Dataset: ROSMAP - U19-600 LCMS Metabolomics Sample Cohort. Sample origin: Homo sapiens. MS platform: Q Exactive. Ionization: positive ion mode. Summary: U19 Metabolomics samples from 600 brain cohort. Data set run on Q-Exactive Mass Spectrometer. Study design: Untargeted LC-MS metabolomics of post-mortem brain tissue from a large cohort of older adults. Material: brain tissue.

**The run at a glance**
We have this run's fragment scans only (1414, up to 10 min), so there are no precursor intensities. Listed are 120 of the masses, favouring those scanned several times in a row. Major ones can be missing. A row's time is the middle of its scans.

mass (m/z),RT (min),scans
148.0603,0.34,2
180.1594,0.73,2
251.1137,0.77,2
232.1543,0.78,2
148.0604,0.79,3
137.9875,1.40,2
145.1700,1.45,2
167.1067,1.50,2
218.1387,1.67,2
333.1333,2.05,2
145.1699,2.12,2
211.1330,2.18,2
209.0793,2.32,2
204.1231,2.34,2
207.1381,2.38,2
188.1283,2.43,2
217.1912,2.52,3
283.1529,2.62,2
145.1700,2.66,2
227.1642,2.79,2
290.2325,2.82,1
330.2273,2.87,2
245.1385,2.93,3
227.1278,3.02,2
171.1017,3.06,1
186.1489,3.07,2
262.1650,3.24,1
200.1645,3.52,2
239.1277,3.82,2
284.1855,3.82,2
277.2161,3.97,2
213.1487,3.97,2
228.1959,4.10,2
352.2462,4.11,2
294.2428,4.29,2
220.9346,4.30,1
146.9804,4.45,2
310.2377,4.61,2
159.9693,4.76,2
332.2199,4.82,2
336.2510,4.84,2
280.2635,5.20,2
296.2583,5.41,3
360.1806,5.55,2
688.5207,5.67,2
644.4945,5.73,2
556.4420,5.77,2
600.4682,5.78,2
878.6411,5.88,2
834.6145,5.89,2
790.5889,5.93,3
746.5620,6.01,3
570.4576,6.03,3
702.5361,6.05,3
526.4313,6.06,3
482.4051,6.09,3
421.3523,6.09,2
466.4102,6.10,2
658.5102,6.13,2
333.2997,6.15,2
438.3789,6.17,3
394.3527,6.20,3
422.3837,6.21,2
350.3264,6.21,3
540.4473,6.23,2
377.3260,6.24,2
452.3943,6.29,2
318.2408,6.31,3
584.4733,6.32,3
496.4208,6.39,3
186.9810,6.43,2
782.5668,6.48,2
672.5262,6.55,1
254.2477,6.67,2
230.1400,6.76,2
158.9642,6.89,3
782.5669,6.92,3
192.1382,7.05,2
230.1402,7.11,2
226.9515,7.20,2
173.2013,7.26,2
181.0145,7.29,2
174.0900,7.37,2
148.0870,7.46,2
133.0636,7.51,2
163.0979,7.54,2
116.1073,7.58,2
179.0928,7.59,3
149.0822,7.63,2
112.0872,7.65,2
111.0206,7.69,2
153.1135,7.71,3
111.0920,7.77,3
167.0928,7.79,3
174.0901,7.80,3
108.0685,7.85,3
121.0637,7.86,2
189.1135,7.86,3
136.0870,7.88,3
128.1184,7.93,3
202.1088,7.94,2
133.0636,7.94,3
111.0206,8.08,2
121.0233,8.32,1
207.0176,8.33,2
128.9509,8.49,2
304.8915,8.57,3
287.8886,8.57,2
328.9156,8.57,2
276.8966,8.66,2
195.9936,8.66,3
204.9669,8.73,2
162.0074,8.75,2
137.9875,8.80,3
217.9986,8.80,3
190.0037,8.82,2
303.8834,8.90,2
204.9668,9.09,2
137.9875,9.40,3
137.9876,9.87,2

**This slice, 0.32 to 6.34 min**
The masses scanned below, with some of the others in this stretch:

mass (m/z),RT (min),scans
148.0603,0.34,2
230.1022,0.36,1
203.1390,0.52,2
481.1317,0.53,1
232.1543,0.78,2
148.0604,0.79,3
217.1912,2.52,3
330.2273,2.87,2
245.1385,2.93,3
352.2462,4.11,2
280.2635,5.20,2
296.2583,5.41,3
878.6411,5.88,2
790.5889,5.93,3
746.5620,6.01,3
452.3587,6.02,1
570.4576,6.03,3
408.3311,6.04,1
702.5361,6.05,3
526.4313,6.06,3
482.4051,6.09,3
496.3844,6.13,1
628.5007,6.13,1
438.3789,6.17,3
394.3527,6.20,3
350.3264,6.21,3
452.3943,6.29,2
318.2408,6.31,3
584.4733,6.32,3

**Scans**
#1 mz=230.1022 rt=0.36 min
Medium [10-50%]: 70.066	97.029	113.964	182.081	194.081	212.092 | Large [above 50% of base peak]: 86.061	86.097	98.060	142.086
Ion formula C10H16NO5+; adduct and structure open.
Assigned peaks: 212.092 = C10H14NO4+ (loss of H2O); 194.081 = C10H12NO3+ (loss of 2 H2O); 182.081 = C9H12NO3+ (loss of CH4O2); 142.086 = C7H12NO2+ (loss of C3H4O3); 98.060 = C5H8NO+; 97.029 = C5H5O2+; 86.097 = C5H12N+; 86.061 = C4H8NO+; 70.066 = C4H8N+

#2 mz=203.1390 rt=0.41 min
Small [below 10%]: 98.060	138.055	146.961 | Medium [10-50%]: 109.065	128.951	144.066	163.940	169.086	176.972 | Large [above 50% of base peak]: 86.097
Ion formula C9H19N2O3+; adduct and structure open. Class: Carboxylic acids and derivatives.
Assigned peaks: 144.066 = C6H10NO3+ (loss of C3H9N); 109.065 = C7H9O+; 98.060 = C5H8NO+; 86.097 = C5H12N+

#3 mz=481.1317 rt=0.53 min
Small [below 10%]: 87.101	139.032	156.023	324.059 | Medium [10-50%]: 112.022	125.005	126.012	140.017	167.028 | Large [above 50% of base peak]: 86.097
Ion formula C19H25N6O5S2+; adduct and structure open. Class: Lactams.
Assigned peaks: 324.059 = C12H14N5O2S2+; 167.028 = C7H7N2OS+; 156.023 = C5H6N3OS+; 140.017 = C6H6NOS+; 139.032 = C6H7N2S+; 126.012 = C4H4N3S+; 125.005 = C4H3N3S+•; 112.022 = C5H6NS+; 86.097 = C5H12N+

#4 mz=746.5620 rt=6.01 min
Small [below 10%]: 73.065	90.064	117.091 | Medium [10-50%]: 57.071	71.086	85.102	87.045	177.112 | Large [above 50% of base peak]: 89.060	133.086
C37H80NO13+; most likely C37H76O13 as [M+NH4]+. No structure assigned. Class: Organooxygen compounds.
Assigned peaks: 177.112 = C8H17O4+; 133.086 = C6H13O3+; 117.091 = C6H13O2+; 89.060 = C4H9O2+; 87.045 = C4H7O2+; 85.102 = C6H13+; 73.065 = C4H9O+; 71.086 = C5H11+; 57.071 = C4H9+

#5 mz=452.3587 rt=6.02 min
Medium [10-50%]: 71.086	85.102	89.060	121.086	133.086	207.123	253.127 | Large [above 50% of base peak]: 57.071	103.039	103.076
C23H50NO7+; most likely C23H46O7 as [M+NH4]+. No structure assigned. Class: Carboxylic acids and derivatives.
Assigned peaks: 207.123 = C9H19O5+; 133.086 = C6H13O3+; 121.086 = C5H13O3+; 103.076 = C5H11O2+; 103.039 = C4H7O3+; 89.060 = C4H9O2+; 85.102 = C6H13+; 71.086 = C5H11+; 57.071 = C4H9+

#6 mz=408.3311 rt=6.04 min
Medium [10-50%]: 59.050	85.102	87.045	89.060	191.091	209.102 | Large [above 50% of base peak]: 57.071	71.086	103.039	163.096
C21H46NO6+; most likely C21H42O6 as [M+NH4]+. No structure assigned. Class: Carboxylic acids and derivatives.
Assigned peaks: 209.102 = C8H17O6+; 191.091 = C8H15O5+; 163.096 = C7H15O4+; 103.039 = C4H7O3+; 87.045 = C4H7O2+; 85.102 = C6H13+; 71.086 = C5H11+; 59.050 = C3H7O+; 57.071 = C4H9+

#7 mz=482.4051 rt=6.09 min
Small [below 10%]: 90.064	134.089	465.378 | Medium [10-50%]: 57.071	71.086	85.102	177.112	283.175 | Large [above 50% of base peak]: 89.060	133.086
C25H56NO7+; most likely C25H52O7 as [M+NH4]+. No structure assigned. Class: Organooxygen compounds.
Assigned peaks: 465.378 = C25H53O7+ (loss of NH3); 283.175 = C12H27O7+; 85.102 = C6H13+; 71.086 = C5H11+; 57.071 = C4H9+

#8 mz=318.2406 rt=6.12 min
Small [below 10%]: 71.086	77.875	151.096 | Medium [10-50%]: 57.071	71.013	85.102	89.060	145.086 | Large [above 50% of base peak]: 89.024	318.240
Ion formula C18H33NNaO2+; adduct and structure open. Another ion of the same compound would help confirm this.
Assigned peaks: 318.240 = C18H33NNaO2+ (precursor); 85.102 = C6H13+; 71.086 = C5H11+; 71.013 = C3H3O2+; 57.071 = C4H9+

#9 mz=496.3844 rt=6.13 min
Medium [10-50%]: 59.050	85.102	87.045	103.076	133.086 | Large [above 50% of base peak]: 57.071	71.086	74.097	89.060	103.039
Ion formula C25H54NO8+; adduct and structure open.
Assigned peaks: 133.086 = C6H13O3+; 103.076 = C5H11O2+; 103.039 = C4H7O3+; 89.060 = C4H9O2+; 87.045 = C4H7O2+; 85.102 = C6H13+; 71.086 = C5H11+; 59.050 = C3H7O+; 57.071 = C4H9+

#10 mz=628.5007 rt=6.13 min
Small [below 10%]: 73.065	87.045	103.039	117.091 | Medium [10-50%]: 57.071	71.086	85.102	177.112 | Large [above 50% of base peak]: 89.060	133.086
Level 3: related to the [M+NH4]+ ion of Polidocanol, CCCCCCCCCCCCOCCOCCOCCOCCOCCOCCOCCOCCOCCO, with +C2H4 (+28.0313 Da). Formula C32H66O10, [M+NH4]+. Reads as C2H4 more (chain two carbons longer, or two methyls). The scaffold is a hypothesis.
Assigned peaks: 177.112 = C8H17O4+; 133.086 = C6H13O3+; 117.091 = C6H13O2+; 89.060 = C4H9O2+; 87.045 = C4H7O2+; 85.102 = C6H13+; 73.065 = C4H9O+; 71.086 = C5H11+; 57.071 = C4H9+

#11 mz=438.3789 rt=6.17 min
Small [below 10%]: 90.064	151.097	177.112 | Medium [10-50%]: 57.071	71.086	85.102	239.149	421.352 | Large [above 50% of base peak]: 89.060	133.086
C23H52NO6+; most likely C23H48O6 as [M+NH4]+. No structure assigned. Class: Organooxygen compounds.
Assigned peaks: 421.352 = C23H49O6+ (loss of NH3); 239.149 = C10H23O6+; 151.097 = C6H15O4+; 85.102 = C6H13+; 71.086 = C5H11+; 57.071 = C4H9+

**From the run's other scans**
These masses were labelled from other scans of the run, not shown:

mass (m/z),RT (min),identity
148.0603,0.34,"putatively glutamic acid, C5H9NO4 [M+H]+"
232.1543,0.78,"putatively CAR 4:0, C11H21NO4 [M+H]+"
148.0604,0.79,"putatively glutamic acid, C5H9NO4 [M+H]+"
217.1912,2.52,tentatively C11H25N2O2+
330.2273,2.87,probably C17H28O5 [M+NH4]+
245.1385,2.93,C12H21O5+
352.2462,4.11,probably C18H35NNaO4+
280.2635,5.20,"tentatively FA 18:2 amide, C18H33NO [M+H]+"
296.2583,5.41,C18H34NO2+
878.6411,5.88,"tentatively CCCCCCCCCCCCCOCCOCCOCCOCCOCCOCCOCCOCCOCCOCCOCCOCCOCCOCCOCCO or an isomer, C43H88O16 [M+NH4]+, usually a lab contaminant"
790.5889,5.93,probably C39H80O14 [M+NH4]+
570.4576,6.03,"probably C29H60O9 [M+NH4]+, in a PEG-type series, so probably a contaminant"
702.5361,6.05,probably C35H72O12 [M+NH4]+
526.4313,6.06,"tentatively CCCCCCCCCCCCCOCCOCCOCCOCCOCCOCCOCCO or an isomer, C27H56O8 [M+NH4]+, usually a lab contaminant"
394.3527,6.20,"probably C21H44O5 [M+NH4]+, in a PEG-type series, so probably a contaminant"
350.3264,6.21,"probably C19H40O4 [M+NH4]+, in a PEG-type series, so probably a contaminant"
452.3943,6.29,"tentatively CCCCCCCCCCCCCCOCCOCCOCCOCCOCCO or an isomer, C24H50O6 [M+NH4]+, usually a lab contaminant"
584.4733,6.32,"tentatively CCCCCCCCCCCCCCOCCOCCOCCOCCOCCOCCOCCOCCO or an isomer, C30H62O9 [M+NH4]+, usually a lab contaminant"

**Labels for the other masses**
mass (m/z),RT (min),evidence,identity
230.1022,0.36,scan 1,C10H16NO5+
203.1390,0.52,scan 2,C9H19N2O3+
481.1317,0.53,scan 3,C19H25N6O5S2+
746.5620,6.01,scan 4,probably C37H76O13 [M+NH4]+
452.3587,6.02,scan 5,probably C23H46O7 [M+NH4]+
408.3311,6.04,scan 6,probably C21H42O6 [M+NH4]+
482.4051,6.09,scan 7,"probably C25H52O7 [M+NH4]+, in a PEG-type series, so probably a contaminant"
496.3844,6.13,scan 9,C25H54NO8+
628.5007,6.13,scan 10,"probably C32H66O10 [M+NH4]+, in a PEG-type series, so probably a contaminant"
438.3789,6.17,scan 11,"probably C23H48O6 [M+NH4]+, in a PEG-type series, so probably a contaminant"
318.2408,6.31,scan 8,probably C18H33NNaO2+